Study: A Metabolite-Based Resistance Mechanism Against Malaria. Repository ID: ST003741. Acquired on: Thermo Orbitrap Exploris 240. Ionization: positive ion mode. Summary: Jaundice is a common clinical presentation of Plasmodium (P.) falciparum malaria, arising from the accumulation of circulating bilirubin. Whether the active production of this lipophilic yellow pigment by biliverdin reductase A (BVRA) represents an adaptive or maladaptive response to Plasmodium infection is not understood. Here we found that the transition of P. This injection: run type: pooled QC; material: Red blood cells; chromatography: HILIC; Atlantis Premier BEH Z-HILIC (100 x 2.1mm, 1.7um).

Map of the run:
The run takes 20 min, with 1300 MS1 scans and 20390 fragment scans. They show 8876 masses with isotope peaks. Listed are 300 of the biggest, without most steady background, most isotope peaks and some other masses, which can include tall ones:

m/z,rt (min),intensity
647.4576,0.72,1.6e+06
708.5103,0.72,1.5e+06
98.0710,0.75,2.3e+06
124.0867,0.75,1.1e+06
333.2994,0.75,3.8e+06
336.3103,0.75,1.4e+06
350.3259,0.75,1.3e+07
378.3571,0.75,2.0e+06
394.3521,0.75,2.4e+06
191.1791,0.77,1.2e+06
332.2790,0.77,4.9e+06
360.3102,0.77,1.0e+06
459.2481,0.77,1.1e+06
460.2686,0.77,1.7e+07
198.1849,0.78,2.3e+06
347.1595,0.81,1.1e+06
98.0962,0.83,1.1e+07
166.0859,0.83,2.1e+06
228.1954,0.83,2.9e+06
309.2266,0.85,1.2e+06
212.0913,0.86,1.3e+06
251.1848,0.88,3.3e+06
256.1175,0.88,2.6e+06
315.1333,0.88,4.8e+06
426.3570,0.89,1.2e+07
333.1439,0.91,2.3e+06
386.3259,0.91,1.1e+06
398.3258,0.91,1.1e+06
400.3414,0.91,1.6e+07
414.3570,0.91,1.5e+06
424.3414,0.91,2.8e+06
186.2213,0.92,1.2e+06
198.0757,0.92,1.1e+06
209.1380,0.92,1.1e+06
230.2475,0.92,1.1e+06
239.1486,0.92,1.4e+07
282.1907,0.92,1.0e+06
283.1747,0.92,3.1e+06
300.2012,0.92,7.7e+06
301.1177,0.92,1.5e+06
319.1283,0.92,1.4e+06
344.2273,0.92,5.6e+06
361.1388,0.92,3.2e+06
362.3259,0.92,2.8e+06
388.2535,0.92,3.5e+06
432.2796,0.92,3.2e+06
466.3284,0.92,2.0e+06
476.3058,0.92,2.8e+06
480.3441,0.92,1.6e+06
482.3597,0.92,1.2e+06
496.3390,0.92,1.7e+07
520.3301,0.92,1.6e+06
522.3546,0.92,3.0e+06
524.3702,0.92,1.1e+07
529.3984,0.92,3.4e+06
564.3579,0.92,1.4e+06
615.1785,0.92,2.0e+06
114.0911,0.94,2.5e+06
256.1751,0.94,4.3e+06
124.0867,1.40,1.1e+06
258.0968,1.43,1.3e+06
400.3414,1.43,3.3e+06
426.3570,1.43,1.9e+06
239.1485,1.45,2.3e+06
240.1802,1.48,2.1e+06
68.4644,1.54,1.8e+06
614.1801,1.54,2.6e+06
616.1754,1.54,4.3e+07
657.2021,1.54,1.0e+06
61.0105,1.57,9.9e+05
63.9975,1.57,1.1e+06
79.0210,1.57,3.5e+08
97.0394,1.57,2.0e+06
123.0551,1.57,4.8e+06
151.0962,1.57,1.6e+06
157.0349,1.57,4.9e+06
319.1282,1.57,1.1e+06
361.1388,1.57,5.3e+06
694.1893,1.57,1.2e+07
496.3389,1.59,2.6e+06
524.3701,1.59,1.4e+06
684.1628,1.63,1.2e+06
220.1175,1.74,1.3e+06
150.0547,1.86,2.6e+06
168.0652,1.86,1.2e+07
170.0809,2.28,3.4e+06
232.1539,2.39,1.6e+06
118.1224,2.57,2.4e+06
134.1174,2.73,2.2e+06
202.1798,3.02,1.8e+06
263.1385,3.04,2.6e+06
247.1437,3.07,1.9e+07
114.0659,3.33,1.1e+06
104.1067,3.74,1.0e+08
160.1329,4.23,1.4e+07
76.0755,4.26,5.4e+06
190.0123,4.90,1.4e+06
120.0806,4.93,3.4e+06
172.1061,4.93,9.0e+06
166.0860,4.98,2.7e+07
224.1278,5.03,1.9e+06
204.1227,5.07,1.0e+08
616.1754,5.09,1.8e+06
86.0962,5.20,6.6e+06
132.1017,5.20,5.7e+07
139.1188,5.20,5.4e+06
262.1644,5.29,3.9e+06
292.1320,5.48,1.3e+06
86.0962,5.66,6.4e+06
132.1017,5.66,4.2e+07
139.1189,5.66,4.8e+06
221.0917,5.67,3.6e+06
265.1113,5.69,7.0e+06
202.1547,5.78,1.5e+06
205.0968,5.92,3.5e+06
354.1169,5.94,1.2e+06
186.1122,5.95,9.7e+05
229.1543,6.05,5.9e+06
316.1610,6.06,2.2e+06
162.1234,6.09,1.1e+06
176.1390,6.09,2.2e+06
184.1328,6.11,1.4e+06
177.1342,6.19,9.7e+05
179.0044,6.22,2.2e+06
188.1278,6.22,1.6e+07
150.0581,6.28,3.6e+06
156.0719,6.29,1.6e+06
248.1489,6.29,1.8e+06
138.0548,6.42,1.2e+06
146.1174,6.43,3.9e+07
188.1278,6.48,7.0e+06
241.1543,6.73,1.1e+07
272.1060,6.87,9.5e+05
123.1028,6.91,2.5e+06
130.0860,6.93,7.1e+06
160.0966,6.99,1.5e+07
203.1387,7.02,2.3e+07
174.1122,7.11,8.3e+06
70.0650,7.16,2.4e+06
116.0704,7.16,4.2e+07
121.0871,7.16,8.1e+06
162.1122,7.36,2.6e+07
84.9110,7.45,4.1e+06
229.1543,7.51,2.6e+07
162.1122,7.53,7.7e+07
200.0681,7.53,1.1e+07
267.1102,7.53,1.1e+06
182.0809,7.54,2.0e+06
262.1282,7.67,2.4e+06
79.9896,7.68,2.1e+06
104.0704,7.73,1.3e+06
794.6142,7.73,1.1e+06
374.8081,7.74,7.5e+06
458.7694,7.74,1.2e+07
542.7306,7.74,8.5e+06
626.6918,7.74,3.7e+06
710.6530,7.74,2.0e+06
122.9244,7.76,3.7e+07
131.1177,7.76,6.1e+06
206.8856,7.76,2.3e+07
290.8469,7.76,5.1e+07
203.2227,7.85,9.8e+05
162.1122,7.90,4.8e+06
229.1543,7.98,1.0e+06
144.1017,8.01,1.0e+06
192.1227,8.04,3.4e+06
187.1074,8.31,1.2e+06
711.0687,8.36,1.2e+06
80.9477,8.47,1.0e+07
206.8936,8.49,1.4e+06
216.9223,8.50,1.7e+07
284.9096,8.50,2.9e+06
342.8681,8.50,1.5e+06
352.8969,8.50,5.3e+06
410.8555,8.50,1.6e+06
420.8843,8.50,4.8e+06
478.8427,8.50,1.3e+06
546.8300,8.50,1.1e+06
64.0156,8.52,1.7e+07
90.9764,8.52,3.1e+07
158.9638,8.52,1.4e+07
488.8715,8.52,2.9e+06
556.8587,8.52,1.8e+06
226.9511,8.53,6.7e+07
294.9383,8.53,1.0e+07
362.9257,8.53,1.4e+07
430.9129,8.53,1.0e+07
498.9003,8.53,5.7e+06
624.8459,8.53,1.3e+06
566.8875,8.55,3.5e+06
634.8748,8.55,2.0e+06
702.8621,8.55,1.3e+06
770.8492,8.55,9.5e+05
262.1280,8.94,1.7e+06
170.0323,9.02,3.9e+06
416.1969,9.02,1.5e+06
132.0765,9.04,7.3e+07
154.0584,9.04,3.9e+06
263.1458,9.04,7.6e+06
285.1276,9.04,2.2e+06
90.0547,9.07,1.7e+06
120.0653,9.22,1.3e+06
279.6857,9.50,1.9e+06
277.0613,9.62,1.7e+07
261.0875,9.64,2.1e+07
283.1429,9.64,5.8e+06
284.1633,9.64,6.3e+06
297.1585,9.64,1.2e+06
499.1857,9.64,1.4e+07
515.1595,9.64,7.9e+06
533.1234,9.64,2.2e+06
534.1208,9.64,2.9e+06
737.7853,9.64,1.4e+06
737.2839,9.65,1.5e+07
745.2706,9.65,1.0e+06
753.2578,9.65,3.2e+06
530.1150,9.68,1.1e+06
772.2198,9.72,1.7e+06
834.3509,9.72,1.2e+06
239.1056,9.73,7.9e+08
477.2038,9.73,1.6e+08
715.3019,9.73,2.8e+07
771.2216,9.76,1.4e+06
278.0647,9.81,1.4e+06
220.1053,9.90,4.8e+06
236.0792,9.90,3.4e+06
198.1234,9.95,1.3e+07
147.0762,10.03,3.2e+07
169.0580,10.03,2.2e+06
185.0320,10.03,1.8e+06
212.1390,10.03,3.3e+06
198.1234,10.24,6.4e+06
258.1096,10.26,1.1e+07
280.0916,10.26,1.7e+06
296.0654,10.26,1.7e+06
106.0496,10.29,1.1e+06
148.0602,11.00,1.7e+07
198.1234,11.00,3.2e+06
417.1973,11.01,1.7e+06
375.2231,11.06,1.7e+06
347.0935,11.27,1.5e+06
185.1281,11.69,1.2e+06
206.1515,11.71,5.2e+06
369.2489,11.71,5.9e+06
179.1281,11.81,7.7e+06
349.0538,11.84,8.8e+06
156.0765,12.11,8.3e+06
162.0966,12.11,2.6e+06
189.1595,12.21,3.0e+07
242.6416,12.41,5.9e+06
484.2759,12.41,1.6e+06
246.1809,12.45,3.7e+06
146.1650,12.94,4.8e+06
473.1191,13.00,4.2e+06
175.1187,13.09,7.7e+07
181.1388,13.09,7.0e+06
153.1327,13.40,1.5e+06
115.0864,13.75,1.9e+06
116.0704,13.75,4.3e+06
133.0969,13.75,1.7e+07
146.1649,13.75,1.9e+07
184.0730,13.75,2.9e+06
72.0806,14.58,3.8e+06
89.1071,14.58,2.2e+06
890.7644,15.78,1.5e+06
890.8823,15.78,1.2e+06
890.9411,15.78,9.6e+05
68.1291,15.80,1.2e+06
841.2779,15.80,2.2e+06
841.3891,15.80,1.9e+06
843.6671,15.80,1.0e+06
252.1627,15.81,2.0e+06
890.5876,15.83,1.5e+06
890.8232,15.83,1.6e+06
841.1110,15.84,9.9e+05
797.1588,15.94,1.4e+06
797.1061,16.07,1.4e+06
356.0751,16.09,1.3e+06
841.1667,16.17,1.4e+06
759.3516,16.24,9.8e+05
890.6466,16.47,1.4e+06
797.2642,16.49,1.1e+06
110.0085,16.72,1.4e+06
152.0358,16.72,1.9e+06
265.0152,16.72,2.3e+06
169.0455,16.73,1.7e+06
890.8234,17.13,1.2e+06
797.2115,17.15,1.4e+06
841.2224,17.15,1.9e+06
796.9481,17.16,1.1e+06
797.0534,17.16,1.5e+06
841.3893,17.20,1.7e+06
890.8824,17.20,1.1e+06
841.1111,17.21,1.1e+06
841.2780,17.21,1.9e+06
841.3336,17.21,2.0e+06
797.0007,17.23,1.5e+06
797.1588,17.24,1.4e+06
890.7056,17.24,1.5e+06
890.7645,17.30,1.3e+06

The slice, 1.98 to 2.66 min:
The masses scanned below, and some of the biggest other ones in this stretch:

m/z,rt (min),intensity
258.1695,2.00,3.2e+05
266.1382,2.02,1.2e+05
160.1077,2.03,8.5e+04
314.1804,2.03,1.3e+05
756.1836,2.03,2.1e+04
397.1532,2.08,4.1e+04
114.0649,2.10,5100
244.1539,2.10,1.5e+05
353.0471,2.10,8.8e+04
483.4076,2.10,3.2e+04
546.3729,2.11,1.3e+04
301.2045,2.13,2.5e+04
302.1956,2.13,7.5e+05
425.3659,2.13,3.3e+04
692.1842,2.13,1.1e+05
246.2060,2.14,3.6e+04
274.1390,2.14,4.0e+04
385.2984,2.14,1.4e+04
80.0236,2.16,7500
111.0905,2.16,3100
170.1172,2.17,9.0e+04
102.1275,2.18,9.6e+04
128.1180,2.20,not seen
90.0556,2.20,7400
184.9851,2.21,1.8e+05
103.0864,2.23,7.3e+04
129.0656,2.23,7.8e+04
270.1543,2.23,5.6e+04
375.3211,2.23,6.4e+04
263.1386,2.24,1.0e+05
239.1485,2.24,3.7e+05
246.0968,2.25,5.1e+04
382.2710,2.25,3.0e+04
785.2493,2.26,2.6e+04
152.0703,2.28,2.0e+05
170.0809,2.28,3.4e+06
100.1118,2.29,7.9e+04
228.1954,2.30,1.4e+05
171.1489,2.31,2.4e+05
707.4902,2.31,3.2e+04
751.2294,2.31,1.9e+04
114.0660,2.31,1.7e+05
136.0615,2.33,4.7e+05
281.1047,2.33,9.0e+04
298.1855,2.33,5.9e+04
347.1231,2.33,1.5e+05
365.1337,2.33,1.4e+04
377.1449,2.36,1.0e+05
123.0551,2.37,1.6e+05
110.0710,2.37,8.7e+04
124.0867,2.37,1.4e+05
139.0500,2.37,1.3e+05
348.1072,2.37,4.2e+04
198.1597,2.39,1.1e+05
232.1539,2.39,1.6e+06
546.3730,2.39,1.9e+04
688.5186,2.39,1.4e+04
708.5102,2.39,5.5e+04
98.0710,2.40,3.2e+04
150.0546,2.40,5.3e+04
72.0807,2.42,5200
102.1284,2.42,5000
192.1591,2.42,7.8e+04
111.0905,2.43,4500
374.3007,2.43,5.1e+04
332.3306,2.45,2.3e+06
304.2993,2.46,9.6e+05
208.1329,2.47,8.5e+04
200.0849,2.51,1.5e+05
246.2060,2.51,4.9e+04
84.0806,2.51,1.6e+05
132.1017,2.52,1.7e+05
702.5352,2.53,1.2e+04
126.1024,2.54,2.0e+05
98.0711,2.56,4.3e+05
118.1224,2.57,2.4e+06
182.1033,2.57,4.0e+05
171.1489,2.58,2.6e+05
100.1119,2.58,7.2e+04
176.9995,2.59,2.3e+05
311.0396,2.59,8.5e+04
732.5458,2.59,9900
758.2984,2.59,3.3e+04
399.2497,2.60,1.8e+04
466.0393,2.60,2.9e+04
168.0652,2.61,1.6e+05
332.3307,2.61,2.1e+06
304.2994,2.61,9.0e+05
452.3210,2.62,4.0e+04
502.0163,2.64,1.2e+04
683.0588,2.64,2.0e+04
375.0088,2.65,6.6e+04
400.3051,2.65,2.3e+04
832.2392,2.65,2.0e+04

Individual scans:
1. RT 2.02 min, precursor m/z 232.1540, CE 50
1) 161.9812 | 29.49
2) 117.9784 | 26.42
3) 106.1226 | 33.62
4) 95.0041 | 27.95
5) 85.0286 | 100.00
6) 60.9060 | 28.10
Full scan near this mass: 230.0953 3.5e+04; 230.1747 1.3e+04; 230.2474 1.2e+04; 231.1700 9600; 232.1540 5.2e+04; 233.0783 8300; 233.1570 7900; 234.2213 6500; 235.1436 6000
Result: Best ion formula, uncertain: C11H22NO4+. Some main peaks are unassigned, so the spectrum may be mixed.

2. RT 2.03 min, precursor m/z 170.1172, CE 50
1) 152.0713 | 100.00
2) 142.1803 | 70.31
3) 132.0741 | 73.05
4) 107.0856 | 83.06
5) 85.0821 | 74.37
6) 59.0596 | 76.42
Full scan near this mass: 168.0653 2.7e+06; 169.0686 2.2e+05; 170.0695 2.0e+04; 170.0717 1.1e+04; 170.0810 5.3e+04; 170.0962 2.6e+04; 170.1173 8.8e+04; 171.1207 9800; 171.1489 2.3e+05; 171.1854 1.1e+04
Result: Composition C9H16NO2+; not identified further. This scan alone may not settle the call. Some main peaks are unassigned, so the spectrum may be mixed. The spectrum may be mixed.

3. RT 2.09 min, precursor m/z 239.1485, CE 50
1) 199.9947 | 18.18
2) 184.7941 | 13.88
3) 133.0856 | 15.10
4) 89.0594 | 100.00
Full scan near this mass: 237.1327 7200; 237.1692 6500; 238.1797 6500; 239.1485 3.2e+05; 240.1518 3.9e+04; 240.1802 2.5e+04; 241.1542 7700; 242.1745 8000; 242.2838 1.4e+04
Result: Tentatively pentaethylene glycol, OCCOCCOCCOCCOCCO (C10H22O6, [M+H]+).
Candidates for C10H22O6 [M+H]+, with the chance of each:
pentaethylene glycol, OCCOCCOCCOCCOCCO 0.59
other 0.41
Peaks:
89.0594 C4H9O2+
133.0856 C6H13O3+

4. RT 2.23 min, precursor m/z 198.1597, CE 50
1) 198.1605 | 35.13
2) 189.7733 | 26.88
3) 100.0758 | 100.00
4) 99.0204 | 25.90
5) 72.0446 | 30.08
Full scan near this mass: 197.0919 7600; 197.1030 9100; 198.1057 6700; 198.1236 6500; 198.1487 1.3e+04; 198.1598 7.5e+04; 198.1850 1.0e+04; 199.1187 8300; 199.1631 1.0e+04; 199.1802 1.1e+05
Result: C10H20N3O+; most likely C10H19N3O as [M+H]+. No structure assigned.
Candidates for C10H21N3O2 [M+H-H2O]+, with the chance of each:
Diethylcarbamazine N-oxide, CCN(CC)C(=O)N1CC[N+](C)([O-])CC1 0.15
other 0.85
Peaks:
72.0446 C3H6NO+
100.0758 C5H10NO+ (loss of C5H10N2)
198.1605 precursor

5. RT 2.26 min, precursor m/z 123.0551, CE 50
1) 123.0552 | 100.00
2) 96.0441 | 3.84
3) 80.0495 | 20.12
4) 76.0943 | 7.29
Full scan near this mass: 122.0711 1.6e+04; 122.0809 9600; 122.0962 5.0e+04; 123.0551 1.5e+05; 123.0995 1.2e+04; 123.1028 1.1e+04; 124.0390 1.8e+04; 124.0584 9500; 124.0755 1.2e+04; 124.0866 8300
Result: Tentatively Nicotinamide, NC(=O)c1cccnc1 (C6H6N2O, [M+H]+).
Candidates for C6H6N2O [M+H]+, with the chance of each:
Nicotinamide, NC(=O)c1cccnc1 0.53
Isonicotinamide, NC(=O)c1ccncc1 0.11
other 0.36
Peaks:
80.0495 C5H6N+ (loss of HNCO)
96.0441 C5H6NO+ (loss of HCN)
123.0552 precursor

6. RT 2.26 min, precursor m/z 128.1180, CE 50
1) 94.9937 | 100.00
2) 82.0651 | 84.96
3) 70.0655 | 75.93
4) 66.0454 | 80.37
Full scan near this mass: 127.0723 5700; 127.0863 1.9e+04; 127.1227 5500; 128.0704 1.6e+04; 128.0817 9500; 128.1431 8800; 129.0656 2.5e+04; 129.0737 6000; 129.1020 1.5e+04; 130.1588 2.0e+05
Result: C6H14N3+; most likely C6H13N3 as [M+H]+. No structure assigned.
Candidates for C6H13N3 [M+H]+, with the chance of each:
2,7,9-triazabicyclo[3.3.1]nonane, C1CC2CNCC(N1)N2 0.15
2,5,8-triazaspiro[3.5]nonane, C1CNC2(CN1)CNC2 0.04
other 0.81
Peaks:
70.0655 C4H8N+ (loss of C2H6N2)
82.0651 C5H8N+ (loss of CH6N2)

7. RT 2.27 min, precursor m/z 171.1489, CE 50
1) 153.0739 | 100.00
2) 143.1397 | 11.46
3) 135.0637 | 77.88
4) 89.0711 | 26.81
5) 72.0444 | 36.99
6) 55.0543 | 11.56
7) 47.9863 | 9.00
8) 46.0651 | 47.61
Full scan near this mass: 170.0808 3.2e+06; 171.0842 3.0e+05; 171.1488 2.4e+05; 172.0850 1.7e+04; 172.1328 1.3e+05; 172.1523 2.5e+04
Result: Composition C9H19N2O+; not identified further. Some main peaks are unassigned, so the spectrum may be mixed. The spectrum may be mixed.

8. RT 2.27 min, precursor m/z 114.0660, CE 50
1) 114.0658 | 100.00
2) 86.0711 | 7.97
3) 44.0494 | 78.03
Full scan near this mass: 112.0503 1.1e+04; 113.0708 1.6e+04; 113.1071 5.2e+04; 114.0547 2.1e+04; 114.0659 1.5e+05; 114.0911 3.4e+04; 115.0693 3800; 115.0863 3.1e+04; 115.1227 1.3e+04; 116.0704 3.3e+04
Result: [M+H]+ of C4H7N3O, probably Creatinine, CN1CC(=O)NC1=N.
Candidates for C4H7N3O [M+H]+, with the chance of each:
Creatinine, CN1CC(=O)NC1=N 0.85
other 0.15
Peaks:
44.0494 C2H6N+ (loss of C2H2N2O)
86.0711 C3H8N3+ (loss of CO)
114.0658 precursor

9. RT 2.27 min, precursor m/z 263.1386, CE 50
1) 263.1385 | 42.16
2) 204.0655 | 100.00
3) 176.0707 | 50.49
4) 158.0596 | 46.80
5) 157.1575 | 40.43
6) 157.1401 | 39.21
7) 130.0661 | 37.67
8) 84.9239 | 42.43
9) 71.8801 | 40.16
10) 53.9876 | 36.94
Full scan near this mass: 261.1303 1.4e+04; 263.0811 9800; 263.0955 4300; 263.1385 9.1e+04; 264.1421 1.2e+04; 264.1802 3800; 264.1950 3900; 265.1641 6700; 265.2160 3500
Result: Best ion formula, uncertain: C14H19N2O3+.

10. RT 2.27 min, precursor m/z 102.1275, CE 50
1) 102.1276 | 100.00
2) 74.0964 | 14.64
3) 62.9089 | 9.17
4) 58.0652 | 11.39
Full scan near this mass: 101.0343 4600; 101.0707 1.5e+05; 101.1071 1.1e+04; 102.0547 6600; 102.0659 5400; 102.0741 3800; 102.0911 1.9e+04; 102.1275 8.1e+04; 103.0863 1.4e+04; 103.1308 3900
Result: C6H16N+; most likely C6H15N as [M+H]+. No structure assigned.
Candidates for C6H15N [M+H]+, with the chance of each:
Triethylamine, CCN(CC)CC 0.41
hexylamine, CCCCCCN 0.25
1,3-Dimethylbutylamine, CC(C)CC(C)N 0.04
other 0.30
Peaks:
58.0652 C3H8N+ (loss of C3H8)
74.0964 C4H12N+ (loss of C2H4)
102.1276 precursor

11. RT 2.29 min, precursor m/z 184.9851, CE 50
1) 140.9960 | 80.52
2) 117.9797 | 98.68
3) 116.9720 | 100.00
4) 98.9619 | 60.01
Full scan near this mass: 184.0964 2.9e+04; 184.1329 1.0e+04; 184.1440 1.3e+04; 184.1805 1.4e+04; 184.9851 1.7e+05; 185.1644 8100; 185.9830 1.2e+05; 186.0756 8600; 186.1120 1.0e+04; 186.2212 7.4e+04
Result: Likely inorganic or metal-containing ion.

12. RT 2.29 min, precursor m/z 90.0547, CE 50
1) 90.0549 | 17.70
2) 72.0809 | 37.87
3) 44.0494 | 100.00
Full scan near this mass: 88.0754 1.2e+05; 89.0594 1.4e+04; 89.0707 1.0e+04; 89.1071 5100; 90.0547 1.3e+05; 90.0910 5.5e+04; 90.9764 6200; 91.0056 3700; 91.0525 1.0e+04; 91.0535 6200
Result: Tentatively Alanine, CC(N)C(=O)O (C3H7NO2, [M+H]+).
Candidates for C3H7NO2 [M+H]+, with the chance of each:
Alanine, CC(N)C(=O)O 0.51
Sarcosine, CNCC(=O)O 0.13
other 0.36
Peaks:
44.0494 C2H6N+ (loss of CH2O2)
90.0549 precursor

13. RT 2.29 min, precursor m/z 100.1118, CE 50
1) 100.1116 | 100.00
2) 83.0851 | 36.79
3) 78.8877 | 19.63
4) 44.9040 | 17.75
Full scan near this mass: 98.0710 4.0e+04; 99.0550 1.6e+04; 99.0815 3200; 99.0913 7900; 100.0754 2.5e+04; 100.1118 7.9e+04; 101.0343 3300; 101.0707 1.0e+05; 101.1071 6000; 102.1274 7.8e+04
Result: Composition C6H14N+; not identified further.

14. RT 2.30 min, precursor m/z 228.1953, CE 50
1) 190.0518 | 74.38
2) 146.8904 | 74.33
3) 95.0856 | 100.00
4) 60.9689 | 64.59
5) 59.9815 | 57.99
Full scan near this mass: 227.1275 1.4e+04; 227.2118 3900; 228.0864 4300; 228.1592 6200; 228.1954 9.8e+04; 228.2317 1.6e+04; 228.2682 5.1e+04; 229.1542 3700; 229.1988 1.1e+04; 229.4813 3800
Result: Composition C13H26NO2+; not identified further.

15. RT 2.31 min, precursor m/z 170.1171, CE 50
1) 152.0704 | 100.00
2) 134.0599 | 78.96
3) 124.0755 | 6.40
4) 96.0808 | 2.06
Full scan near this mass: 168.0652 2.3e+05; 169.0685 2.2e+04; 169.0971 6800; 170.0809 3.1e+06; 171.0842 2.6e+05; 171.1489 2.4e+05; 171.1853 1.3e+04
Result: Composition C9H16NO2+; not identified further. This scan alone may not settle the call. Some main peaks are unassigned, so the spectrum may be mixed. The spectrum may be mixed.

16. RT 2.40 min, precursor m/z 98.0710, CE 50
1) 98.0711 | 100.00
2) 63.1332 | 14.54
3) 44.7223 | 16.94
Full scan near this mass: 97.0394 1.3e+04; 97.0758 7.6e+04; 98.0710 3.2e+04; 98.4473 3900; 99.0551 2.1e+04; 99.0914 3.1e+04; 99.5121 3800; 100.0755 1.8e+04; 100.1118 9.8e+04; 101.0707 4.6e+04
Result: Composition C4H8N3+; not identified further. This scan alone may not settle the call.

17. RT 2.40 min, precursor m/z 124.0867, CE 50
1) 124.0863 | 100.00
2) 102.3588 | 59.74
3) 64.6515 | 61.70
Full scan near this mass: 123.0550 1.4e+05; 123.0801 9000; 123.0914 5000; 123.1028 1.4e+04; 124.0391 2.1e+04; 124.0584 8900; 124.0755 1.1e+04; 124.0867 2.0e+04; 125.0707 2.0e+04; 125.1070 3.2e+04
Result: Composition C6H10N3+; not identified further. This scan alone may not settle the call. The spectrum may be mixed.

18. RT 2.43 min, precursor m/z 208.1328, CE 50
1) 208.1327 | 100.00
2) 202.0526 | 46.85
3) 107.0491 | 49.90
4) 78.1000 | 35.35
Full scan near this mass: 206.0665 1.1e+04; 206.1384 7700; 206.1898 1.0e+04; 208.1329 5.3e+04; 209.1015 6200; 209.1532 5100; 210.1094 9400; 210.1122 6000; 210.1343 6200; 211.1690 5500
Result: Composition C12H18NO2+; not identified further.

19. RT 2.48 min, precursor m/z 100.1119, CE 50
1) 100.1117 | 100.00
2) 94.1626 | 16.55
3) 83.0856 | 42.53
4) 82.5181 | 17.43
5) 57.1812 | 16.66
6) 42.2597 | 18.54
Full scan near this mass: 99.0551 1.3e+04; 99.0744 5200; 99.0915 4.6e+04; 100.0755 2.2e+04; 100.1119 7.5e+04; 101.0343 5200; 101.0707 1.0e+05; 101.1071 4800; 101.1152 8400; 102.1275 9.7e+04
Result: Composition C6H14N+; not identified further. This scan alone may not settle the call.

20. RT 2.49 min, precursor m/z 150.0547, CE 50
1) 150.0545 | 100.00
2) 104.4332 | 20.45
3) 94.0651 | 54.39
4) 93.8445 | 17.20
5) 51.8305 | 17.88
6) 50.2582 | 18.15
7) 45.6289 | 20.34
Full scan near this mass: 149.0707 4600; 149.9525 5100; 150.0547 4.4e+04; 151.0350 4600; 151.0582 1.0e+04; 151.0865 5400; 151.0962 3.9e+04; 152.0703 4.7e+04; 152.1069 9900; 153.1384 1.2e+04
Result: Composition C8H8NO2+; not identified further. This scan alone may not settle the call.

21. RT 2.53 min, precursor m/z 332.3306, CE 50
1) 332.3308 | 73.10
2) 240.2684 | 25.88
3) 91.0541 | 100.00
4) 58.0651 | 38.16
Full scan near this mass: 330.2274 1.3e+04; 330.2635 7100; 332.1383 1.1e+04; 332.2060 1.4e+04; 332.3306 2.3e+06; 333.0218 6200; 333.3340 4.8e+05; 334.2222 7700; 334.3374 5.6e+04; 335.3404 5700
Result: [M]+ of C23H42N: Benzyl-dimethyl-tetradecylammonium, CCCCCCCCCCCCCC[N+](C)(C)Cc1ccccc1, or an isomer much like it. Class: Benzene and substituted derivatives.
Peaks:
58.0651 C3H8N+
91.0541 C7H7+
240.2684 C16H34N+ (loss of C7H8)
332.3308 precursor

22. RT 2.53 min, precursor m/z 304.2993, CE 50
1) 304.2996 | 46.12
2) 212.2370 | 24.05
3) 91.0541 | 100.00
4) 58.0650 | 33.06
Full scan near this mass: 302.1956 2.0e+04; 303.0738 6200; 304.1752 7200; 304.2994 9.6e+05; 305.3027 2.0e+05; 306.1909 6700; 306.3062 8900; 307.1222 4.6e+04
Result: [M]+ of C21H38N: Benzododecinium, CCCCCCCCCCCC[N+](C)(C)Cc1ccccc1, or an isomer much like it. Class: Benzene and substituted derivatives.
Peaks:
58.0650 C3H8N+
91.0541 C7H7+
212.2370 C14H30N+ (loss of C7H8)
304.2996 precursor

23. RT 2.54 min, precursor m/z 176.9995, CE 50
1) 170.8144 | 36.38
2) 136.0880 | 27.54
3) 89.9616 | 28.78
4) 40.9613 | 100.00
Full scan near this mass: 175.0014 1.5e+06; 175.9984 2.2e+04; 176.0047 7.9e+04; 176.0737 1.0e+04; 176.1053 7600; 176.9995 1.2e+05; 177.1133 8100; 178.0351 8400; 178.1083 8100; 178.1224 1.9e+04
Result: Likely inorganic or metal-containing ion.

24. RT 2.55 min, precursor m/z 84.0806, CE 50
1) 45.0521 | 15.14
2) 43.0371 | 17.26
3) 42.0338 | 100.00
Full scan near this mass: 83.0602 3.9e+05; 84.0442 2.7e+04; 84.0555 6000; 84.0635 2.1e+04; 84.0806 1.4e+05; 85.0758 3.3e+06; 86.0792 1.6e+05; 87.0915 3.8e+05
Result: Composition C5H10N+; not identified further. Possibly formed in the source.
Peaks:
42.0338 C2H4N+ (loss of C3H6)

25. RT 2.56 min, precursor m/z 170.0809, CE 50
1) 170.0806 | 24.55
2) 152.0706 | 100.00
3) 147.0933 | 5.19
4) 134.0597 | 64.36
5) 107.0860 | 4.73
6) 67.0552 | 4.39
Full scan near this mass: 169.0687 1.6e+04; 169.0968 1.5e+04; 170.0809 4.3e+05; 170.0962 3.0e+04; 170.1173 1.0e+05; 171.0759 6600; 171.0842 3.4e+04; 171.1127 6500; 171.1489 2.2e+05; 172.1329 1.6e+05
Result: C8H12NO3+; most likely C8H11NO3 as [M+H]+. No structure assigned.
Candidates for C8H11NO3 [M+H]+, with the chance of each:
pyridoxine, Cc1ncc(CO)c(CO)c1O 0.49
2,5-bis(hydroxymethyl)-4-methylpyridin-3-ol, Cc1c(CO)cnc(CO)c1O 0.06
1-(5-amino-2-hydroxyphenyl)ethane-1,1-diol, CC(O)(O)c1cc(N)ccc1O 0.04
other 0.41
Peaks:
67.0552 C5H7+
134.0597 C8H8NO+ (loss of 2 H2O)
152.0706 C8H10NO2+ (loss of H2O)
170.0806 precursor

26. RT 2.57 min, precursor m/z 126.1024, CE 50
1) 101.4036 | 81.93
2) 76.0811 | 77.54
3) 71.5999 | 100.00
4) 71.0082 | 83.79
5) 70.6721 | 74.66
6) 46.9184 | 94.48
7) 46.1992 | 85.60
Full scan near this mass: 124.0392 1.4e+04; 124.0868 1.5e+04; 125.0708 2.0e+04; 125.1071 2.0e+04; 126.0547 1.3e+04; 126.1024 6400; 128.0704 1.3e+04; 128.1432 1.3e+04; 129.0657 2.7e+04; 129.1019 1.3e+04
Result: Best ion formula, uncertain: C6H12N3+. Some main peaks are unassigned, so the spectrum may be mixed. The spectrum may be mixed.

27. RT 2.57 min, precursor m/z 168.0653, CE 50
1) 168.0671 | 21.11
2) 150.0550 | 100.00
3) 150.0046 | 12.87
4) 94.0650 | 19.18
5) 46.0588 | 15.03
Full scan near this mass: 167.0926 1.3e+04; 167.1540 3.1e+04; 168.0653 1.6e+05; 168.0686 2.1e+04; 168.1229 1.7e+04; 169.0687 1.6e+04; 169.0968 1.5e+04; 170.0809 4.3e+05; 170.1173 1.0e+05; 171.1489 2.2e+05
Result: C8H10NO3+; most likely C8H9NO3 as [M+H]+. No structure assigned.
Candidates for C8H9NO3 [M+H]+, with the chance of each:
2-Amino-3-methoxybenzoic acid, COc1cccc(C(=O)O)c1N 0.37
Pyridoxal, Cc1ncc(CO)c(C=O)c1O 0.05
other 0.58
Peaks:
94.0650 C6H8N+ (loss of C2H2O3)
150.0550 C8H8NO2+ (loss of H2O)
168.0671 precursor

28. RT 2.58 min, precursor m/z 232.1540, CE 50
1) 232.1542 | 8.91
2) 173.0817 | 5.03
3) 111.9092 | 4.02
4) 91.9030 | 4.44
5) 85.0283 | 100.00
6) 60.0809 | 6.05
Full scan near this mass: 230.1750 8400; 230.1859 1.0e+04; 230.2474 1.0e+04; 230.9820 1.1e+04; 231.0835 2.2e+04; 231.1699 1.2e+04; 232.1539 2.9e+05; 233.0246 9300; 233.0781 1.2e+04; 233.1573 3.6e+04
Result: acylcarnitine; CAR 4:0; C11H21NO4; [M+H]+. Branching and the place of the chain on the backbone are not determined.
Peaks:
60.0809 C3H10N+
85.0283 C4H5O2+
232.1542 precursor

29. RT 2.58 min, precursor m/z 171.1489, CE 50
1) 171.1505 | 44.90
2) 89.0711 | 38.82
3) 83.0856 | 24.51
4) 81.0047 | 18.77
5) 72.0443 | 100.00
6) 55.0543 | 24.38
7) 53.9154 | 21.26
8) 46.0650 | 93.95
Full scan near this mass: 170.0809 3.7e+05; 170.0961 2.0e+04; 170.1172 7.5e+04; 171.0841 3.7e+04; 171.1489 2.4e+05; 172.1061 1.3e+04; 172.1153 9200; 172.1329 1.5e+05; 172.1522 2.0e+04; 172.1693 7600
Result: 3-Cyclohexyl-1,1-dimethylurea, CN(C)C(=O)NC1CCCCC1; C9H18N2O, [M+H]+. No standard was run. Class: Organic carbonic acids and derivatives.
Candidates for C9H18N2O [M+H]+, with the chance of each:
3-Cyclohexyl-1,1-dimethylurea, CN(C)C(=O)NC1CCCCC1 0.92
other 0.08
Peaks:
46.0650 C2H8N+
55.0543 C4H7+
72.0443 C3H6NO+ (loss of C6H13N)
83.0856 C6H11+ (piece *C1CCCCC1)
89.0711 C3H9N2O+ (loss of C6H10)
171.1505 precursor

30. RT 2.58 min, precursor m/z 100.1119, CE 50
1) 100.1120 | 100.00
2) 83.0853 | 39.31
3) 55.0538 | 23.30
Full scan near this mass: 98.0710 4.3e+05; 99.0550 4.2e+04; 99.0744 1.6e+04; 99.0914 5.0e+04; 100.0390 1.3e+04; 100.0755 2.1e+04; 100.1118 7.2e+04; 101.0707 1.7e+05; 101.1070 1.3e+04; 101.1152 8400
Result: Composition C6H14N+; not identified further.
Peaks:
55.0538 C4H7+ (loss of C2H7N)
83.0853 C6H11+ (loss of NH3)
100.1120 precursor

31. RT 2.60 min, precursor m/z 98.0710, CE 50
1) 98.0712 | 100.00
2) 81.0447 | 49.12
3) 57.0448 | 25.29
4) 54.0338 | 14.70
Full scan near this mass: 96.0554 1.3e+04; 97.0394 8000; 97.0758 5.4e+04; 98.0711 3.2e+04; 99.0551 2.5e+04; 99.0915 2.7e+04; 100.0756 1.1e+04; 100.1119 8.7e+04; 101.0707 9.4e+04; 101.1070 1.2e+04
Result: Composition C4H8N3+; not identified further.
Peaks:
54.0338 C3H4N+ (loss of CH4N2)
57.0448 C2H5N2+ (loss of C2H3N)
81.0447 C4H5N2+ (loss of NH3)
98.0712 precursor

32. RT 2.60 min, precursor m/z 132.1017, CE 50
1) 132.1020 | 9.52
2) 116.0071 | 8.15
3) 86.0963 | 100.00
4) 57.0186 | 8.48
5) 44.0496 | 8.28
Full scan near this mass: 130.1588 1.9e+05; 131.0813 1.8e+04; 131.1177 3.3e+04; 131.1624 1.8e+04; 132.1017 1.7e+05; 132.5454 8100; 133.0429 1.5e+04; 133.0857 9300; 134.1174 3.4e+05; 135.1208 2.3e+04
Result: C6H14NO2+; most likely C6H13NO2 as [M+H]+. No structure assigned.
Candidates for C6H13NO2 [M+H]+, with the chance of each:
Leucine, CC(C)CC(N)C(=O)O 0.14
other 0.86
Peaks:
44.0496 C2H6N+ (loss of C4H8O2)
86.0963 C5H12N+ (loss of CH2O2)
132.1020 precursor

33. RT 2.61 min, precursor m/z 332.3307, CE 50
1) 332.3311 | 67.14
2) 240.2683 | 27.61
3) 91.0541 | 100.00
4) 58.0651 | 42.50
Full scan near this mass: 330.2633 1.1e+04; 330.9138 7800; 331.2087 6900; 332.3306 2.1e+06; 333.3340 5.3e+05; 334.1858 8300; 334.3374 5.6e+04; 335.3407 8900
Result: [M]+ of C23H42N: Benzyl-dimethyl-tetradecylammonium, CCCCCCCCCCCCCC[N+](C)(C)Cc1ccccc1, or an isomer much like it. Class: Benzene and substituted derivatives.
Peaks:
58.0651 C3H8N+
91.0541 C7H7+
240.2683 C16H34N+ (loss of C7H8)
332.3311 precursor

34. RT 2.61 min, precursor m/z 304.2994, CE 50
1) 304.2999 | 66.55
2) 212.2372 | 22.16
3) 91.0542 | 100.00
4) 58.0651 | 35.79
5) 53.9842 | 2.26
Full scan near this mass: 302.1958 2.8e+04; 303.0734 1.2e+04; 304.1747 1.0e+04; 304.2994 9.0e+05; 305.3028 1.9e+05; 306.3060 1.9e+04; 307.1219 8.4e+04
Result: [M]+ of C21H38N: Benzododecinium, CCCCCCCCCCCC[N+](C)(C)Cc1ccccc1, or an isomer much like it. Class: Benzene and substituted derivatives.
Peaks:
58.0651 C3H8N+
91.0542 C7H7+
212.2372 C14H30N+ (loss of C7H8)
304.2999 precursor

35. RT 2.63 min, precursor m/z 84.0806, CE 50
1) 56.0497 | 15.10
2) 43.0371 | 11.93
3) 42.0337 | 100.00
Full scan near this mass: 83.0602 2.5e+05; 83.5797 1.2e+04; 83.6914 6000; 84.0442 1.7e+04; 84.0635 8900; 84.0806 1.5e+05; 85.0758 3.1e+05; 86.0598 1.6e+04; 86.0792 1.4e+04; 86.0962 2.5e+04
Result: Composition C5H10N+; not identified further. Possibly formed in the source.
Peaks:
42.0337 C2H4N+ (loss of C3H6)
56.0497 C3H6N+ (loss of C2H4)

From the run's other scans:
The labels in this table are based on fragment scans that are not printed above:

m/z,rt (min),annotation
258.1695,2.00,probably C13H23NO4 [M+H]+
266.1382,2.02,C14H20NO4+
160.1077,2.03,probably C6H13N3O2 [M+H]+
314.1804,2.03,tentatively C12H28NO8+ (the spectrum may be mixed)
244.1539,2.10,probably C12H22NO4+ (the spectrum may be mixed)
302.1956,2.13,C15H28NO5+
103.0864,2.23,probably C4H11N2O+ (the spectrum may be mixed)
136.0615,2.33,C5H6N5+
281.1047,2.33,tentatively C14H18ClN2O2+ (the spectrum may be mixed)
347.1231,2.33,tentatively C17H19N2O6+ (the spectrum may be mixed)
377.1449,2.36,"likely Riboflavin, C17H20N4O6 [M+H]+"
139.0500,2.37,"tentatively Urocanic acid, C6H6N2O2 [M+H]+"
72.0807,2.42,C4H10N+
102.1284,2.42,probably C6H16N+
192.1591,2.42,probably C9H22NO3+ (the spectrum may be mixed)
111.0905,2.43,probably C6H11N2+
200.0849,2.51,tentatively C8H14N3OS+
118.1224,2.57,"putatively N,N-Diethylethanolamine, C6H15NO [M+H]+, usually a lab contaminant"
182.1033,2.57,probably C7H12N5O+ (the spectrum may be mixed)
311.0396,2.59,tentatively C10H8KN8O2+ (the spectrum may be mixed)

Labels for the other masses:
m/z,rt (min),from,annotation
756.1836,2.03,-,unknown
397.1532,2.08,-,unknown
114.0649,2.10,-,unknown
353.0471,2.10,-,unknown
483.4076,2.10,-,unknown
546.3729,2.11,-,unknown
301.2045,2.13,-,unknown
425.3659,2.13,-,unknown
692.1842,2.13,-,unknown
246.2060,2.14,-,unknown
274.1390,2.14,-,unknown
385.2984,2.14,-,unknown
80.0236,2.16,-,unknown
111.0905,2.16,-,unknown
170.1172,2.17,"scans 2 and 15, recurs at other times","probably C9H16NO2+ (the spectrum may be mixed) (perhaps background, or a peak's tail)"
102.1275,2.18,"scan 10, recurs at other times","probably C6H15N [M+H]+ (perhaps background, or a peak's tail)"
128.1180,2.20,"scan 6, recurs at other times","probably C6H13N3 [M+H]+ (not in the survey scan, so doubtful) (perhaps background, or a peak's tail)"
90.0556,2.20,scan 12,"tentatively Alanine, C3H7NO2 [M+H]+"
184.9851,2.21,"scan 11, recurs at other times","probably an inorganic or metal-containing ion (perhaps background, or a peak's tail)"
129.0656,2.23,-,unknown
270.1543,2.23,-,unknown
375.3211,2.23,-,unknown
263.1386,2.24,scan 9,tentatively C14H19N2O3+
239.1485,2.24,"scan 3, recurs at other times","tentatively pentaethylene glycol, C10H22O6 [M+H]+, usually a lab contaminant (perhaps background, or a peak's tail)"
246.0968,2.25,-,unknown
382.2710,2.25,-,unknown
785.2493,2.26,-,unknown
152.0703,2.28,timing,probably [M+H-H2O]+ of the molecule that gives 170.0809 (C8H11NO3)
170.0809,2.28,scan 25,probably C8H11NO3 [M+H]+
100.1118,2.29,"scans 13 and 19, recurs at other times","probably C6H14N+ (perhaps background, or a peak's tail)"
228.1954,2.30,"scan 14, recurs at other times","probably C13H26NO2+ (perhaps background, or a peak's tail)"
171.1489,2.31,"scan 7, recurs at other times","probably C9H19N2O+ (the spectrum may be mixed) (perhaps background, or a peak's tail)"
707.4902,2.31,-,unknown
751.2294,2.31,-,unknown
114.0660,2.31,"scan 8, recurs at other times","likely Creatinine, C4H7N3O [M+H]+ (perhaps background, or a peak's tail)"
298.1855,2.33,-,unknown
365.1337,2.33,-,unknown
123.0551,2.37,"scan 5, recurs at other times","tentatively Nicotinamide, C6H6N2O [M+H]+ (perhaps background, or a peak's tail)"
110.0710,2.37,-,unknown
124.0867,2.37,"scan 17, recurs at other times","probably C6H10N3+ (the spectrum may be mixed) (perhaps background, or a peak's tail)"
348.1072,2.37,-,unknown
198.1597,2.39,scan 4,probably C10H19N3O [M+H]+
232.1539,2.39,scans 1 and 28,"CAR 4:0, C11H21NO4 [M+H]+"
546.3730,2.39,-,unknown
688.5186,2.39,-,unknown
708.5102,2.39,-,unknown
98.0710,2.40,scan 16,probably C4H8N3+
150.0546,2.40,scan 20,probably C8H8NO2+
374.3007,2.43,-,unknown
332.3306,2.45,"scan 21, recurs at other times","Benzyl-dimethyl-tetradecylammonium or an isomer, C23H42N [M]+, usually a lab contaminant (perhaps background, or a peak's tail)"
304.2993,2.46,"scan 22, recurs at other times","Benzododecinium or an isomer, C21H38N [M]+, usually a lab contaminant (perhaps background, or a peak's tail)"
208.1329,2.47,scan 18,probably C12H18NO2+
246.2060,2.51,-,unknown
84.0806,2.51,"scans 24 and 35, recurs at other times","C5H10N+ (perhaps background, or a peak's tail)"
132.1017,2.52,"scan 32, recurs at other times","probably C6H13NO2 [M+H]+ (perhaps background, or a peak's tail)"
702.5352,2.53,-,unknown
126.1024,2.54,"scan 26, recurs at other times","tentatively C6H12N3+ (the spectrum may be mixed) (perhaps background, or a peak's tail)"
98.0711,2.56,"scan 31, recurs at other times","C4H8N3+ (perhaps background, or a peak's tail)"
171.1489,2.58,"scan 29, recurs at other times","3-Cyclohexyl-1,1-dimethylurea, C9H18N2O [M+H]+ (perhaps background, or a peak's tail)"
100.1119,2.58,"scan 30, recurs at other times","C6H14N+ (perhaps background, or a peak's tail)"
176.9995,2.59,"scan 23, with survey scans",probably an isotope peak of 175.0013
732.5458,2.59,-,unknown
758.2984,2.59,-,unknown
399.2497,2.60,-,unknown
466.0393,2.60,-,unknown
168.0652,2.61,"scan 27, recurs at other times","probably C8H9NO3 [M+H]+ (perhaps background, or a peak's tail)"
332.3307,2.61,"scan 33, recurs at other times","Benzyl-dimethyl-tetradecylammonium or an isomer, C23H42N [M]+, usually a lab contaminant (perhaps background, or a peak's tail)"
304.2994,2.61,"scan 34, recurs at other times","Benzododecinium or an isomer, C21H38N [M]+, usually a lab contaminant (perhaps background, or a peak's tail)"
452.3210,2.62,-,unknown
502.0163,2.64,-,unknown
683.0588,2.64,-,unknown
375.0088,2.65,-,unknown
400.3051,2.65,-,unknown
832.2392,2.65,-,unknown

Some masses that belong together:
- At 2.28 min, 2 masses probably come from one molecule, C8H11NO3: 170.0809 [M+H]+ and 152.0703 [M+H-H2O]+.